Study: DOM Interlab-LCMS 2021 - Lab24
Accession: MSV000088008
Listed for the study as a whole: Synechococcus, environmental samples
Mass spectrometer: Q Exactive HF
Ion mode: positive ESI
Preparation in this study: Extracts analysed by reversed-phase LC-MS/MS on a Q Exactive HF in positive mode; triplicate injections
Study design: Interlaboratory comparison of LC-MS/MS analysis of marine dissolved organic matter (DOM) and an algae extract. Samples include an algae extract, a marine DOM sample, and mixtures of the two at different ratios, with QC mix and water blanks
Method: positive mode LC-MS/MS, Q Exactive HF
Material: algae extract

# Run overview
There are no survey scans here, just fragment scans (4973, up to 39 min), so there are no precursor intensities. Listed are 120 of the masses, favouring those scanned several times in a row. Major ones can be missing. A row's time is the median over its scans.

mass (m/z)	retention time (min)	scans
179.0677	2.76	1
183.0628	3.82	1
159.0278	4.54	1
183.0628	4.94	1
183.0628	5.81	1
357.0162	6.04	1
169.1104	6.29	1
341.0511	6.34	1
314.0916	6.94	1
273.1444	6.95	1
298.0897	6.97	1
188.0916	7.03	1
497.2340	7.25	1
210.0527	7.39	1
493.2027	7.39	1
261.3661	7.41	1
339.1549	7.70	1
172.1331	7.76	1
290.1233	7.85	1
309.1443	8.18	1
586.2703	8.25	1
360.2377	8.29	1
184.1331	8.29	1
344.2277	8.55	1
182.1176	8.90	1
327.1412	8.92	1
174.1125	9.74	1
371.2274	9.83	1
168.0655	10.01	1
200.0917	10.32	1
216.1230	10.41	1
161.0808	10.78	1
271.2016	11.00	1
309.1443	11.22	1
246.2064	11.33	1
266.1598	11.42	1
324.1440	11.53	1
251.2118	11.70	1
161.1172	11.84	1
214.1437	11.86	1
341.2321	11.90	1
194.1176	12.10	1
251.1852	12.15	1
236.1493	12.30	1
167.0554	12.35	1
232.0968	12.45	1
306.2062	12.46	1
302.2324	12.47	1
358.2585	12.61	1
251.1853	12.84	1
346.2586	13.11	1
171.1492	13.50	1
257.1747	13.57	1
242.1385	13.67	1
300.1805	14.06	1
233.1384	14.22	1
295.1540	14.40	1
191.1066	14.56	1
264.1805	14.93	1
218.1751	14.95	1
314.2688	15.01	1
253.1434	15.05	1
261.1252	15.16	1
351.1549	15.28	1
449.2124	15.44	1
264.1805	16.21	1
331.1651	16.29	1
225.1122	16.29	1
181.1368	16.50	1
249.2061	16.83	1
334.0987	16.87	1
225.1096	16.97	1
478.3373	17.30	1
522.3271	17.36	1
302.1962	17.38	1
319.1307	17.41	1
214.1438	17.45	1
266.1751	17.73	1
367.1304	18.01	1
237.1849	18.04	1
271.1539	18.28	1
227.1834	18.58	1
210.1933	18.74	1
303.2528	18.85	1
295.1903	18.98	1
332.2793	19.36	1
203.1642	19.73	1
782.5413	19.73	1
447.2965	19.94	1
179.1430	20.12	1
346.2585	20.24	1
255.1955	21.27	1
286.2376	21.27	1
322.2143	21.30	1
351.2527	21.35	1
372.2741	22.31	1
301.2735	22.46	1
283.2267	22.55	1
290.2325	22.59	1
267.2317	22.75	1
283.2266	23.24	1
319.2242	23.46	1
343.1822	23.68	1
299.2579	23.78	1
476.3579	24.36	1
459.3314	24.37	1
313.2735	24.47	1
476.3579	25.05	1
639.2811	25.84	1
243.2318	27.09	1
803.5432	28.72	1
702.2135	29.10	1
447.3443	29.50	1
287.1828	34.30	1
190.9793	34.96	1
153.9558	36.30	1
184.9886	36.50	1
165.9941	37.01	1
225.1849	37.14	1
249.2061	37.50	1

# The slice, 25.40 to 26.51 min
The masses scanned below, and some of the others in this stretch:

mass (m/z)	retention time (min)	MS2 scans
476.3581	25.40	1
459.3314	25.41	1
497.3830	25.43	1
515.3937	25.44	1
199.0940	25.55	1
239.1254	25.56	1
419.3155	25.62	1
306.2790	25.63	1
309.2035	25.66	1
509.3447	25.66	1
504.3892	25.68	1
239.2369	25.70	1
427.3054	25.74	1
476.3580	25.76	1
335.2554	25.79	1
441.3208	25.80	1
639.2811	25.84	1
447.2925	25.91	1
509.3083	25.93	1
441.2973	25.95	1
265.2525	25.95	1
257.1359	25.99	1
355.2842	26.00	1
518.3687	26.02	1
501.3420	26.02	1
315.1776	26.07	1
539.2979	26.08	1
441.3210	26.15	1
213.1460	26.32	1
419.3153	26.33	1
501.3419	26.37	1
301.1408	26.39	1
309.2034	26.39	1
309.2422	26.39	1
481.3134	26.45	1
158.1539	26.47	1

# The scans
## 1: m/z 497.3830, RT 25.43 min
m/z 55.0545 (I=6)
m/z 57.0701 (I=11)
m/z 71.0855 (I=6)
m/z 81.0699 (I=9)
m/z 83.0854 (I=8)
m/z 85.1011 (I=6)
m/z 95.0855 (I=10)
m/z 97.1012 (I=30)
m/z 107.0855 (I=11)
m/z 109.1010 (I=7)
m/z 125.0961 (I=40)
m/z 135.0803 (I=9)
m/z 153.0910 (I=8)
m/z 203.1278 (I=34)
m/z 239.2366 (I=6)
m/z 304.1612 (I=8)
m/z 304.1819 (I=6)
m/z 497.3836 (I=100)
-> Best ion formula, uncertain: C29H53O6+.
Fragment ions:
  497.3836 C29H53O6+ (precursor)
  239.2366 C16H31O+
  203.1278 C10H19O4+
  153.0910 C9H13O2+
  135.0803 C9H11O+
  125.0961 C8H13O+
  109.1010 C8H13+
  107.0855 C8H11+
  97.1012 C7H13+
  95.0855 C7H11+
  85.1011 C6H13+
  83.0854 C6H11+
  81.0699 C6H9+
  71.0855 C5H11+
  57.0701 C4H9+
  55.0545 C4H7+

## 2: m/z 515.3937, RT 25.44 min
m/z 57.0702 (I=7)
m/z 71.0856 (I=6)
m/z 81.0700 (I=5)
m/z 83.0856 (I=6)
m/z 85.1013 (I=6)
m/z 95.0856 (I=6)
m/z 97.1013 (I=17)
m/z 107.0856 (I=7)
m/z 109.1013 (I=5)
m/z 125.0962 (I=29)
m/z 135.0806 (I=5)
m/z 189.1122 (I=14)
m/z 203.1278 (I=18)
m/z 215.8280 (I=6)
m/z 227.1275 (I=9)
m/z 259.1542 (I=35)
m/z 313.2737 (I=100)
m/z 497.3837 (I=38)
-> Ion C29H55O7+, likely [M+H]+ of C29H54O7; structure open.
Structure candidates for C29H54O7 [M+H]+, most likely first:
  0.06 CCCCCCCCCCCCCCCC(=O)OCC(CO)OC(=O)CCCCCCCC(=O)OC (in silico)
  0.05 CCCCCCCCCCCCCCCC(=O)OC(CO)COC(=O)CCCCCCCC(=O)OC (in silico)
  0.89 other
Fragment ions:
  497.3837 C29H53O6+ loss of H2O
  313.2737 C19H37O3+
  259.1542 C13H23O5+
  227.1275 C12H19O4+
  203.1278 C10H19O4+
  189.1122 C9H17O4+
  135.0806 C9H11O+
  125.0962 C8H13O+
  109.1013 C8H13+
  107.0856 C8H11+
  97.1013 C7H13+
  95.0856 C7H11+
  85.1013 C6H13+
  83.0856 C6H11+
  81.0700 C6H9+
  71.0856 C5H11+
  57.0702 C4H9+

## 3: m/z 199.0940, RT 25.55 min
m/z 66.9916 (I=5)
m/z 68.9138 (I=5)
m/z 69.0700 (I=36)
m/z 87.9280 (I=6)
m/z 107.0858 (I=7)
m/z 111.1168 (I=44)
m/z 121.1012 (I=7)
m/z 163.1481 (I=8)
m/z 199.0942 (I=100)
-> Best ion formula, uncertain: C8H16NaO4+.
Fragment ions:
  199.0942 C8H16NaO4+ (precursor)
  107.0858 C8H11+
  69.0700 C5H9+ loss of C3H7NaO4

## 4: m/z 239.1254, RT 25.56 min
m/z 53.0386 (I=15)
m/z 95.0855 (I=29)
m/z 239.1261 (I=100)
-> Ion C11H20NaO4+, likely [M+Na]+ of C11H20O4; structure open. This ion alone may not settle the call.
Fragment ions:
  239.1261 C11H20NaO4+ (precursor)
  95.0855 C7H11+ loss of C4H9NaO4
  53.0386 C4H5+ loss of C7H15NaO4

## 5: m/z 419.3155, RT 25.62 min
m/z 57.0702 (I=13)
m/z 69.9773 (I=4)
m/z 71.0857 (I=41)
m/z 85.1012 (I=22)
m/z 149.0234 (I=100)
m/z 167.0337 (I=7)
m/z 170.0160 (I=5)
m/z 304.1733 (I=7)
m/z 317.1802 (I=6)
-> Formula candidates: C26H43O4+, score 0.89. If C26H43O4+: fragment formulas: 167.0337 C8H7O4+, 149.0234 C8H5O3+, 85.1012 C6H13+, 71.0857 C5H11+, 57.0702 C4H9+.

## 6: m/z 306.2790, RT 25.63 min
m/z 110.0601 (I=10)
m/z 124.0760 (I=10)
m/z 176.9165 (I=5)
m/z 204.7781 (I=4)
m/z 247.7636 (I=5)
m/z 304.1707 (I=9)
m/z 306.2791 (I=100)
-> [M+H]+ of C20H35NO; probably 4-(tetradecylamino)phenol, CCCCCCCCCCCCCCNc1ccc(O)cc1 or a near isomer.

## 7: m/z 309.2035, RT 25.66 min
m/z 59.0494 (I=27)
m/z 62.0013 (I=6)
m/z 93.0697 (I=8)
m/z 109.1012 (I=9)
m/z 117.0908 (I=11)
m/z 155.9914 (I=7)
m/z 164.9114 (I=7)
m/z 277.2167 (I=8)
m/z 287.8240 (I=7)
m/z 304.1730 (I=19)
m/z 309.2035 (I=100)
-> [M+Na]+ of C16H30O4; best candidate, uncertain: 2,2,4-Trimethyl-1,3-pentadienol diisobutyrate, CC(C)C(=O)OCC(C)(C)C(OC(=O)C(C)C)C(C)C. Likely class: Carboxylic acids and derivatives. This ion alone may not settle the call.
Fragment ions:
  309.2035 C16H30NaO4+ (precursor)
  117.0908 C6H13O2+ loss of C10H17NaO2
  109.1012 C8H13+
  93.0697 C7H9+
  59.0494 C3H7O+

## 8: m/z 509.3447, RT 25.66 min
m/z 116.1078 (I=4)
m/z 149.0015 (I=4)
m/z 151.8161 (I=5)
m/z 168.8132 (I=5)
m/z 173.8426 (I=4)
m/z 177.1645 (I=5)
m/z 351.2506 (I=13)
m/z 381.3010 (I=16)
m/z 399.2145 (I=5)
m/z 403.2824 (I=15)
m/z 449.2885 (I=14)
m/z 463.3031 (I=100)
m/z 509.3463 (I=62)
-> Mass differences fit C2H6O to 463.3031. Formula candidates: C27H50NaO7+, score 0.45.

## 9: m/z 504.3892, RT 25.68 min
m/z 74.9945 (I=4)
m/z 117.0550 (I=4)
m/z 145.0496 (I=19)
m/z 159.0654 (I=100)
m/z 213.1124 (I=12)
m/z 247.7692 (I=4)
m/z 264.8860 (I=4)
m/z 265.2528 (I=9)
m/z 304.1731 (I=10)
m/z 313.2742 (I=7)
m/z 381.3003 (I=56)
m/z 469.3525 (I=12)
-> Mass differences fit H2O + NH3 to 469.3525. Formula candidates: C27H54NO7+, score 0.54. If C27H54NO7+: fragment formulas: 469.3525 C27H49O6+, 313.2742 C19H37O3+, 265.2528 C18H33O+, 213.1124 C11H17O4+, 159.0654 C7H11O4+, 145.0496 C6H9O4+.

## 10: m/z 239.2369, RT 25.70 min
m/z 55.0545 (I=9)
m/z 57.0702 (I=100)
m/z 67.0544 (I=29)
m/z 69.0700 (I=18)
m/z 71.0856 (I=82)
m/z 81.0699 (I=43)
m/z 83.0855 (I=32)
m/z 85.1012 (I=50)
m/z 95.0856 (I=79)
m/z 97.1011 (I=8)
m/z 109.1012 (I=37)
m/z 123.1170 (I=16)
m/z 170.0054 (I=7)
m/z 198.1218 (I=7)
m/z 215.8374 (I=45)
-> The ion is C16H31O+.
Fragment ions:
  123.1170 C9H15+ loss of C7H16O
  109.1012 C8H13+ loss of C8H18O
  97.1011 C7H13+ loss of C9H18O
  95.0856 C7H11+ loss of C9H20O
  85.1012 C6H13+ loss of C10H18O
  83.0855 C6H11+ loss of C10H20O
  81.0699 C6H9+ loss of C10H22O
  71.0856 C5H11+ loss of C11H20O
  69.0700 C5H9+ loss of C11H22O
  67.0544 C5H7+ loss of C11H24O
  57.0702 C4H9+ loss of C12H22O
  55.0545 C4H7+ loss of C12H24O

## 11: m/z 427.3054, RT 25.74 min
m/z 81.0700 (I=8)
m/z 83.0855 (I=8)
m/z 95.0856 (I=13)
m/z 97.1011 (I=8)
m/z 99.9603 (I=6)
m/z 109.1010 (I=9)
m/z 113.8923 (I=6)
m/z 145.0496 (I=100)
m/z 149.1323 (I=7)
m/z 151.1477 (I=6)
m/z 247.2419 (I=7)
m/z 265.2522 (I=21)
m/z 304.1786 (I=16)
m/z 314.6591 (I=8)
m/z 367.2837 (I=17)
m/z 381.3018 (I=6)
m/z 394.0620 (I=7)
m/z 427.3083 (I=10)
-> Ion C24H43O6+, likely [M+H]+ of C24H42O6; structure open.
Fragment ions:
  427.3083 C24H43O6+ (precursor)
  367.2837 C22H39O4+ loss of C2H4O2
  265.2522 C18H33O+ loss of C6H10O5
  247.2419 C18H31+ loss of C6H12O6
  151.1477 C11H19+
  149.1323 C11H17+
  145.0496 C6H9O4+
  109.1010 C8H13+
  97.1011 C7H13+
  95.0856 C7H11+
  83.0855 C6H11+
  81.0700 C6H9+

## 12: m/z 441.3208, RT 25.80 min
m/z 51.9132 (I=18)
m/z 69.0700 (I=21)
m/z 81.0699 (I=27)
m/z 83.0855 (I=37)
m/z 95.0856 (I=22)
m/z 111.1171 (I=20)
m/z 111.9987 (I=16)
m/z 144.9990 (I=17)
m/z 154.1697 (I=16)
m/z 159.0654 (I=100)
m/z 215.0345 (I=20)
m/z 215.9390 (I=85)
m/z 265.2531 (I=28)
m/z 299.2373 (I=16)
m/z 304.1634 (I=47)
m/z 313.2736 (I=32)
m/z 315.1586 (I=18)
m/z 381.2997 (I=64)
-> Best ion formula, uncertain: C25H45O6+.
Fragment ions:
  381.2997 C23H41O4+ loss of C2H4O2
  313.2736 C19H37O3+ loss of C6H8O3
  265.2531 C18H33O+ loss of C7H12O5
  159.0654 C7H11O4+
  111.1171 C8H15+
  95.0856 C7H11+
  83.0855 C6H11+
  81.0699 C6H9+
  69.0700 C5H9+

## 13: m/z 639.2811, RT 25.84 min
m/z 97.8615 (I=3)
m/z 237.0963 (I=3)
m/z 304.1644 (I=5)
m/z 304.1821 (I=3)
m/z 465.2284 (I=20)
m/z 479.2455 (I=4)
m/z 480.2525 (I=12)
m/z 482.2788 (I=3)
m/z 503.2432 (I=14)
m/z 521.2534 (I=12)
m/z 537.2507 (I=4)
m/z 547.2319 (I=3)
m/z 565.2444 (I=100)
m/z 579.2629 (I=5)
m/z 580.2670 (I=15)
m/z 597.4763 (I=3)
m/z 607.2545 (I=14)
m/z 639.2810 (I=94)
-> Best ion formula, uncertain: C36H39N4O7+.
Fragment ions:
  639.2810 C36H39N4O7+ (precursor)
  607.2545 C35H35N4O6+ loss of CH4O
  580.2670 C34H36N4O5+•
  565.2444 C33H33N4O5+ loss of C3H6O2

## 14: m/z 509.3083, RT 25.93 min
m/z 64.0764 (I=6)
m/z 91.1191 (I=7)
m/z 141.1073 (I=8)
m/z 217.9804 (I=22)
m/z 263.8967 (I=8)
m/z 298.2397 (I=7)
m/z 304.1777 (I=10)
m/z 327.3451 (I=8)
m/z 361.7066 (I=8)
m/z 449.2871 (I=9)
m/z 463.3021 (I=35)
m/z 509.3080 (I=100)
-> The ion is C26H46NaO8+. This scan alone may not settle the call.

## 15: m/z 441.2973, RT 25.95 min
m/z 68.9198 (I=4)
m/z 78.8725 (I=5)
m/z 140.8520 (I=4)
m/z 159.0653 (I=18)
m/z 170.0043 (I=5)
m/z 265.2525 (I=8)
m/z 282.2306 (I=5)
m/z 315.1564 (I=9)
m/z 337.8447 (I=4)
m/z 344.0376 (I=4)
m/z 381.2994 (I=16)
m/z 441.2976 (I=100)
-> Tentatively Diisononyl phthalate, CC(C)CCCCCCOC(=O)c1ccccc1C(=O)OCCCCCCC(C)C or a related isomer (C26H42O4, [M+Na]+). This ion alone may not settle the call.
Fragment ions:
  441.2976 C26H42NaO4+ (precursor)
  381.2994 C23H41O4+ loss of C3HNa
  315.1564 C17H24NaO4+ loss of C9H18
  265.2525 C18H33O+ loss of C8H9NaO3
  159.0653 C7H11O4+

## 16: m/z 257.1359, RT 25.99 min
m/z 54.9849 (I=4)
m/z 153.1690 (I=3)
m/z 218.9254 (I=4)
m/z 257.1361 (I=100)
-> Best ion formula, uncertain: C11H22NaO5+. This scan alone may not settle the call.

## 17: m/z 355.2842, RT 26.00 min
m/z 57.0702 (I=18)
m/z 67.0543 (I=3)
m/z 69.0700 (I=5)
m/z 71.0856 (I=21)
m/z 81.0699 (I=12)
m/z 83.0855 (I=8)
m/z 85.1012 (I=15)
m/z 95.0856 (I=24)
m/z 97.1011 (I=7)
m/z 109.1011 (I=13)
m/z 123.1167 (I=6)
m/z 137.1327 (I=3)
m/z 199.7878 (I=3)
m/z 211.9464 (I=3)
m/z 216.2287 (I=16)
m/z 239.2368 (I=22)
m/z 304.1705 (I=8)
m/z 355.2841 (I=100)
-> The ion is C21H39O4+. Likely class: Glycerolipids.
Fragment ions:
  355.2841 C21H39O4+ (precursor)
  239.2368 C16H31O+ loss of C5H8O3
  137.1327 C10H17+
  123.1167 C9H15+
  109.1011 C8H13+
  97.1011 C7H13+
  95.0856 C7H11+
  85.1012 C6H13+
  83.0855 C6H11+
  81.0699 C6H9+
  71.0856 C5H11+
  69.0700 C5H9+
  67.0543 C5H7+
  57.0702 C4H9+

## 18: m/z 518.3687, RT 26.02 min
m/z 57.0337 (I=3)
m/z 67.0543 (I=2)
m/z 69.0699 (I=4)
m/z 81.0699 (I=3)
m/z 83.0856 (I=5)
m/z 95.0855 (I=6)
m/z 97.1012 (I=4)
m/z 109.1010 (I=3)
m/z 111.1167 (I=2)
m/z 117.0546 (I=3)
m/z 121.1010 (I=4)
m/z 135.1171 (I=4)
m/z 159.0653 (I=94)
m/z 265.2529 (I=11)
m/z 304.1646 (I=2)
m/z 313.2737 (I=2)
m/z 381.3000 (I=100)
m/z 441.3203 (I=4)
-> Tentatively 2,3-diacetyloxypropyl 9-acetyloxyoctadecanoate, CCCCCCCCCC(CCCCCCCC(=O)OCC(COC(C)=O)OC(C)=O)OC(C)=O or a related isomer (C27H48O8, [M+NH4]+).
Fragment ions:
  381.3000 C23H41O4+ loss of C4H11NO4
  265.2529 C18H33O+
  159.0653 C7H11O4+
  97.1012 C7H13+
  95.0855 C7H11+
  83.0856 C6H11+

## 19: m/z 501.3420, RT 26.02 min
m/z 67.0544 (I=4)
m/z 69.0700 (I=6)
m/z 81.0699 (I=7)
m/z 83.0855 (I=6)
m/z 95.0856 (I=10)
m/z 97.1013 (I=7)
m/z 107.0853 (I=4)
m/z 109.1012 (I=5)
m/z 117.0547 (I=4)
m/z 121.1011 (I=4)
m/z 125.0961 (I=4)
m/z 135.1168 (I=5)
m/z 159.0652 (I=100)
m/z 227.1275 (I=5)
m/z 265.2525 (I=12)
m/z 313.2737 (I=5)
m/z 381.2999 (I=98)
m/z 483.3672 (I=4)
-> Comes out with scan 18, and together they fit one molecule, C27H48O8, as [M+NH4]+ there and [M+H]+ here. That would make the ion C27H49O8+.
Fragment ions:
  381.2999 C23H41O4+ loss of C4H8O4
  313.2737 C19H37O3+ loss of C8H12O5
  265.2525 C18H33O+
  227.1275 C12H19O4+
  159.0652 C7H11O4+
  135.1168 C10H15+
  117.0547 C5H9O3+
  109.1012 C8H13+
  97.1013 C7H13+
  95.0856 C7H11+
  83.0855 C6H11+
  81.0699 C6H9+
  69.0700 C5H9+

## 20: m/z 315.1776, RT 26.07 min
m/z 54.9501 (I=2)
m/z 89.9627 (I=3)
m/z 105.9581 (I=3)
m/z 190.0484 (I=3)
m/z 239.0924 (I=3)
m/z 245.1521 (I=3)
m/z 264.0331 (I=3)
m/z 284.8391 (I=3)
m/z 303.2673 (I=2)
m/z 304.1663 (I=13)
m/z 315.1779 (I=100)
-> Best ion formula, uncertain: C14H28NaO6+.

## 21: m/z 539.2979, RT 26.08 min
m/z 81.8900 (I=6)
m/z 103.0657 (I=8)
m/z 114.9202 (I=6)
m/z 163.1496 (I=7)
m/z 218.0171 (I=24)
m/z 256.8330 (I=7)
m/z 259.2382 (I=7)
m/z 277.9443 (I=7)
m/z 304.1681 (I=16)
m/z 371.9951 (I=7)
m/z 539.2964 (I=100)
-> Comes out with scan 18, and together they fit one molecule, C27H48O8, as [M+NH4]+ there and [M+K]+ here. The ion is then C27H48KO8+.

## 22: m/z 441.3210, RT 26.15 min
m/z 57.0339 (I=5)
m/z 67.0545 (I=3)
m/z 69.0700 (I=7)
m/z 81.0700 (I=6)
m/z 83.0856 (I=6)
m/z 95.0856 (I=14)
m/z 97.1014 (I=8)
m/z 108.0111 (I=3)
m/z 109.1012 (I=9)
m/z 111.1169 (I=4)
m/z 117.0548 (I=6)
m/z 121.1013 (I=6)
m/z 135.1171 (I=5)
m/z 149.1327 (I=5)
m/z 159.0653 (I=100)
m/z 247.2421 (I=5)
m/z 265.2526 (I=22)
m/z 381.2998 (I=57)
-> Ion C25H45O6+, likely [M+H]+ of C25H44O6; structure open.
Fragment ions:
  381.2998 C23H41O4+ loss of C2H4O2
  265.2526 C18H33O+ loss of C7H12O5
  247.2421 C18H31+ loss of C7H14O6
  159.0653 C7H11O4+
  149.1327 C11H17+
  135.1171 C10H15+
  117.0548 C5H9O3+
  109.1012 C8H13+
  97.1014 C7H13+
  95.0856 C7H11+
  83.0856 C6H11+
  81.0700 C6H9+
  69.0700 C5H9+
  57.0339 C3H5O+

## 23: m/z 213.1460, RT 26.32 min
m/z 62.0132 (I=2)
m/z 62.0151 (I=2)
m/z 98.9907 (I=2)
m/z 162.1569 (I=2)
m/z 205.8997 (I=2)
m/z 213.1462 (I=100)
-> The ion is C10H22NaO3+. This ion alone may not settle the call.

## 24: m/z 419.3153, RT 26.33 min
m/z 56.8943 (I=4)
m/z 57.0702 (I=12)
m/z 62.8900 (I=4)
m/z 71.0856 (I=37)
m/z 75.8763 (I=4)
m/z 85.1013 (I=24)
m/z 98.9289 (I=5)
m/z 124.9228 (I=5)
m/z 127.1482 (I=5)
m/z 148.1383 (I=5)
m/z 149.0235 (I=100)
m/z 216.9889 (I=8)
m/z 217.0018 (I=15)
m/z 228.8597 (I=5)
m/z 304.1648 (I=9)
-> Formula candidates: C26H43O4+, score 0.75. Top candidate: [M+H]+ of C26H42O4. If C26H43O4+: assigned product ions: 149.0235 C8H5O3+, 127.1482 C9H19+, 85.1013 C6H13+, 71.0856 C5H11+, 57.0702 C4H9+. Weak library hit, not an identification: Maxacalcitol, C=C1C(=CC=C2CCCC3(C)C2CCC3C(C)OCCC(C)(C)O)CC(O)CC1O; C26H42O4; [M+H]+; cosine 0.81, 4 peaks.

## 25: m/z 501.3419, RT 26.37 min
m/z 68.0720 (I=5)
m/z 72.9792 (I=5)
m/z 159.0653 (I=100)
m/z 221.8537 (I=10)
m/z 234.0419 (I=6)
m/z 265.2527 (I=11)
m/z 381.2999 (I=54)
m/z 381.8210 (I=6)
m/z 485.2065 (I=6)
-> Ion C27H49O8+, likely [M+H]+ of C27H48O8; structure open.
Structure candidates for C27H48O8 [M+H]+, most likely first:
  0.25 2,3-diacetyloxypropyl 12-acetyloxyoctadecanoate, CCCCCCC(CCCCCCCCCCC(=O)OCC(COC(C)=O)OC(C)=O)OC(C)=O
  0.06 CCCCCCCC(CCCCCCCCCC(=O)OCC(COC(C)=O)OC(C)=O)OC(C)=O
  0.05 2,3-diacetyloxypropyl 3-acetyloxyoctadecanoate, CCCCCCCCCCCCCCCC(CC(=O)OCC(COC(C)=O)OC(C)=O)OC(C)=O
  0.04 2,3-diacetyloxypropyl 9-acetyloxyoctadecanoate, CCCCCCCCCC(CCCCCCCC(=O)OCC(COC(C)=O)OC(C)=O)OC(C)=O
  0.60 other
Fragment ions:
  381.2999 C23H41O4+ loss of C4H8O4
  265.2527 C18H33O+
  159.0653 C7H11O4+

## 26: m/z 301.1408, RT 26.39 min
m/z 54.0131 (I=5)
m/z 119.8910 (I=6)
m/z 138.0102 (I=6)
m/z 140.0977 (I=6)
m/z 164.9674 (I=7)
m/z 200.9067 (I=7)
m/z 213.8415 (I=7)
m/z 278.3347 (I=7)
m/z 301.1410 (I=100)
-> The ion is C16H22NaO4+. This ion alone may not settle the call.

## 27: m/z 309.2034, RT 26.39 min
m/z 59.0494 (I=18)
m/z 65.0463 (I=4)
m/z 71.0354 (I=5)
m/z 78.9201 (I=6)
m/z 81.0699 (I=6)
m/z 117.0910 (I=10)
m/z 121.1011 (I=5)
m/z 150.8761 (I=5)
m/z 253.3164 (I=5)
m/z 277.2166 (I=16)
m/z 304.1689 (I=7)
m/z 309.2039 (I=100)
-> Best ion formula, uncertain: C16H30NaO4+. The call may need more than this one scan.

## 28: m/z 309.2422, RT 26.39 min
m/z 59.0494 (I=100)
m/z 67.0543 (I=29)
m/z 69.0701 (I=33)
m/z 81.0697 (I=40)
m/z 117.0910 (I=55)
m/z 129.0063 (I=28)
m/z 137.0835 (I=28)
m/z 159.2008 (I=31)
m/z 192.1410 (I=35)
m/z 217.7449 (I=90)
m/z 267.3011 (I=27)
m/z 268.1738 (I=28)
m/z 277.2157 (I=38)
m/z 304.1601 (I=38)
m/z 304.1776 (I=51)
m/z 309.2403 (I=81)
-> Best ion formula, uncertain: C19H33O3+.

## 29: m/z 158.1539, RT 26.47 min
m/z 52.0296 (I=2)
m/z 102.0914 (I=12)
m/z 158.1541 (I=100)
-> Ion C9H20NO+, likely [M+H]+ of C9H19NO; structure open. This scan alone may not settle the call.
Fragment ions:
  158.1541 C9H20NO+ (precursor)
  102.0914 C5H12NO+ loss of C4H8

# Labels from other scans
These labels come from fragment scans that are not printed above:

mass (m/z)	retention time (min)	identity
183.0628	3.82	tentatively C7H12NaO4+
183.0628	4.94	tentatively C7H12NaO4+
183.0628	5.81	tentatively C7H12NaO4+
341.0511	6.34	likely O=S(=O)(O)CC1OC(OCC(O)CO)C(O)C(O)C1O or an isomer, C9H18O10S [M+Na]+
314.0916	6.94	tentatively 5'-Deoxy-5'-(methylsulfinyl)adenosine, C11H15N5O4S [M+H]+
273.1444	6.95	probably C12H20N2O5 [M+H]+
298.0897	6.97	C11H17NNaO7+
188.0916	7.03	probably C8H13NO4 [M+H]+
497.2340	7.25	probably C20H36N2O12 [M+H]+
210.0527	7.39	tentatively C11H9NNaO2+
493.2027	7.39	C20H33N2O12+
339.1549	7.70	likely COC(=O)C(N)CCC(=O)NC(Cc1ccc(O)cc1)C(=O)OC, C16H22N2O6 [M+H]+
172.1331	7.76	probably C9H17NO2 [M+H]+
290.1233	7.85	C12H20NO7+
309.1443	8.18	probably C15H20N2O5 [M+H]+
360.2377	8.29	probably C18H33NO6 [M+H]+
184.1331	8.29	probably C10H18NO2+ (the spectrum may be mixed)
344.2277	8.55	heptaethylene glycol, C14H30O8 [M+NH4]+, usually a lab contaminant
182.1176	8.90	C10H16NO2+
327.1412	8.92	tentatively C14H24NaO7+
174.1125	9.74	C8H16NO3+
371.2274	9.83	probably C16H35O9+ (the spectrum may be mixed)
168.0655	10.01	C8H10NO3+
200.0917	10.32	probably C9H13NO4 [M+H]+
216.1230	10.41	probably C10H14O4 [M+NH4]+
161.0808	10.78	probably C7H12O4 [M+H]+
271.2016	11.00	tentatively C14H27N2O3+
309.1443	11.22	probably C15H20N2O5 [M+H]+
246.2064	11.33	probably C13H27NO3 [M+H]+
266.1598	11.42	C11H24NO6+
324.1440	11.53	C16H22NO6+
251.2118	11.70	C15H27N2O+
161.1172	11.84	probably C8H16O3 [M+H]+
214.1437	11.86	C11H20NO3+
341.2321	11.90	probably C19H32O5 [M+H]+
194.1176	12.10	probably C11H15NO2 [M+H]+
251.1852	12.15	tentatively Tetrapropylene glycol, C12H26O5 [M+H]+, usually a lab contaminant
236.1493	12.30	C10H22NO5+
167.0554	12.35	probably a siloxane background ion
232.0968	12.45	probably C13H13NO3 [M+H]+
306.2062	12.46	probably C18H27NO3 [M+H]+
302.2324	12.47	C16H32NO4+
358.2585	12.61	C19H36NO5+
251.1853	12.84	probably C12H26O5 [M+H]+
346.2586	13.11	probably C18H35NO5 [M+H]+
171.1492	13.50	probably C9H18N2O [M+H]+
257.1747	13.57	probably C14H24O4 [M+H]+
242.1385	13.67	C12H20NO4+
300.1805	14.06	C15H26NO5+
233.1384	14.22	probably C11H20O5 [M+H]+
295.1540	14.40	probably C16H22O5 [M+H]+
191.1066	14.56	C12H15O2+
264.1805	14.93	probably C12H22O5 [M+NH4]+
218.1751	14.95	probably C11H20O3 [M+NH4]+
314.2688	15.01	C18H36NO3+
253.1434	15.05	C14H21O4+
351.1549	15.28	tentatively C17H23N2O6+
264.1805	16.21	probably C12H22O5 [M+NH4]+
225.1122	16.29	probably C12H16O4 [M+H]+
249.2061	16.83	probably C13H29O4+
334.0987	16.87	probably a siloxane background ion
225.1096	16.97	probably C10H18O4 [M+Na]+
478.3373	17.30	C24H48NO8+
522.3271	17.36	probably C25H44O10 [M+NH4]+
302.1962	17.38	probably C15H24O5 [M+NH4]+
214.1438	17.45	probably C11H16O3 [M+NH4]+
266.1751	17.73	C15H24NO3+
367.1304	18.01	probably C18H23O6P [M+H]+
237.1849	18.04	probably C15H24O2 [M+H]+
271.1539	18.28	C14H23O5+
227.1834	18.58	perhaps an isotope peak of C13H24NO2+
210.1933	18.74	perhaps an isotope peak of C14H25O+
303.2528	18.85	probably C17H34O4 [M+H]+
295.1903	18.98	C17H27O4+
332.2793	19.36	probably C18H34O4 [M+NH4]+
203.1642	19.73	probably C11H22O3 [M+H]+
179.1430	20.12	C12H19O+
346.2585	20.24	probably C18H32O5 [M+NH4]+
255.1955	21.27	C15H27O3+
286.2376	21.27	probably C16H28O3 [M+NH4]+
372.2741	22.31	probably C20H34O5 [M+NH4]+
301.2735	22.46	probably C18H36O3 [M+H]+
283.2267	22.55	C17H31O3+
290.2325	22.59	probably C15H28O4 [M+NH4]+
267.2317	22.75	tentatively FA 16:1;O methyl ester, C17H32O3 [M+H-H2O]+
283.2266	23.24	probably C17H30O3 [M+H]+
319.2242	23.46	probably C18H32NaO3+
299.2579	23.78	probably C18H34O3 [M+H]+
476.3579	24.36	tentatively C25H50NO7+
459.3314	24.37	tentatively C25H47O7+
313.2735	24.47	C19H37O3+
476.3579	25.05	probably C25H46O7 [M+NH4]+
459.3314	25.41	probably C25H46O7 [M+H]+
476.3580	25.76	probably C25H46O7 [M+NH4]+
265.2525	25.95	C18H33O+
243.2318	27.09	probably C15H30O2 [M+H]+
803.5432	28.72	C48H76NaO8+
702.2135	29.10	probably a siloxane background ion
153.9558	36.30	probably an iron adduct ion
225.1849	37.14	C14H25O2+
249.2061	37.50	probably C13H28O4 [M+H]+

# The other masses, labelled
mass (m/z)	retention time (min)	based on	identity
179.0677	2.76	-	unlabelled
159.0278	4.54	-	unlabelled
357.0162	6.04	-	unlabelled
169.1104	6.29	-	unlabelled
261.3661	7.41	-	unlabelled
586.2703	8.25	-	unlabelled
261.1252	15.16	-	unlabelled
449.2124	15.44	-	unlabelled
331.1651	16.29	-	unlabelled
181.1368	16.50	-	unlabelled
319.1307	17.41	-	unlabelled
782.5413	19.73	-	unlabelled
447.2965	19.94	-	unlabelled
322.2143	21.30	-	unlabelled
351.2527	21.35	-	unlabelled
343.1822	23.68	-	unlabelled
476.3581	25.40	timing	probably [M+NH4]+ of the molecule that gives 459.3314 (C25H46O7)
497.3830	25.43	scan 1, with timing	probably [M+H-H2O]+ of the molecule that gives 515.3937 (C29H54O7)
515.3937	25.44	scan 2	probably C29H54O7 [M+H]+
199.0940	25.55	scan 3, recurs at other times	tentatively C8H16NaO4+ (perhaps background, or a peak's tail)
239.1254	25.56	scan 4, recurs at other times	probably C11H20O4 [M+Na]+ (perhaps background, or a peak's tail)
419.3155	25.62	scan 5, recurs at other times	unlabelled (perhaps background, or a peak's tail)
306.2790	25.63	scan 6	likely 4-(tetradecylamino)phenol or an isomer, C20H35NO [M+H]+
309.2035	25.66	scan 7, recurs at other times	tentatively 2,2,4-Trimethyl-1,3-pentadienol diisobutyrate, C16H30O4 [M+Na]+, usually a lab contaminant (perhaps background, or a peak's tail)
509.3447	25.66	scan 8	unlabelled
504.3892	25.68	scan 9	unlabelled
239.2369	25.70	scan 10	C16H31O+
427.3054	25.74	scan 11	probably C24H42O6 [M+H]+
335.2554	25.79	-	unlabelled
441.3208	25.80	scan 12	tentatively C25H45O6+
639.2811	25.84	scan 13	tentatively C36H39N4O7+
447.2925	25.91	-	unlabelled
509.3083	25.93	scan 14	probably C26H46NaO8+
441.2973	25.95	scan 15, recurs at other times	tentatively Diisononyl phthalate or an isomer, C26H42O4 [M+Na]+, usually a lab contaminant (perhaps background, or a peak's tail)
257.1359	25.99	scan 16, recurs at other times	tentatively C11H22NaO5+ (perhaps background, or a peak's tail)
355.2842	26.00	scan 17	C21H39O4+
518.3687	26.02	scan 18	tentatively 2,3-diacetyloxypropyl 9-acetyloxyoctadecanoate or an isomer, C27H48O8 [M+NH4]+
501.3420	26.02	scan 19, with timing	probably [M+H]+ of the molecule that gives 518.3687 (C27H48O8)
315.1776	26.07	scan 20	tentatively C14H28NaO6+
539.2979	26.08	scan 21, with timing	probably [M+K]+ of the molecule that gives 518.3687 (C27H48O8)
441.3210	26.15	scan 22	probably C25H44O6 [M+H]+
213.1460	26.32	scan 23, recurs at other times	probably C10H22NaO3+ (perhaps background, or a peak's tail)
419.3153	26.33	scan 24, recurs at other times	unlabelled (perhaps background, or a peak's tail)
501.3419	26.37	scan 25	probably C27H48O8 [M+H]+
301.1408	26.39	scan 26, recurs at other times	probably C16H22NaO4+ (perhaps background, or a peak's tail)
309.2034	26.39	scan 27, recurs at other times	tentatively C16H30NaO4+ (perhaps background, or a peak's tail)
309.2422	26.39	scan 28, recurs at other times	tentatively C19H33O3+ (perhaps background, or a peak's tail)
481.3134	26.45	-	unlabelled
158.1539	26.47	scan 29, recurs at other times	probably C9H19NO [M+H]+ (perhaps background, or a peak's tail)
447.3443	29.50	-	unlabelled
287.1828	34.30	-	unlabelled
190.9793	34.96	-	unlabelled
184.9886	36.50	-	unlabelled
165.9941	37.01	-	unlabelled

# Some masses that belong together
- At 25.41 min, 2 masses probably come from one molecule, C25H46O7: 459.3314 [M+H]+ and 476.3581 [M+NH4]+.
- At 25.44 min, 2 masses probably come from one molecule, C29H54O7: 515.3937 [M+H]+ and 497.3830 [M+H-H2O]+.
- At 26.02 min, 3 masses probably come from one molecule, tentatively 2,3-diacetyloxypropyl 9-acetyloxyoctadecanoate or an isomer (C27H48O8): 518.3687 [M+NH4]+, 501.3420 [M+H]+ and 539.2979 [M+K]+.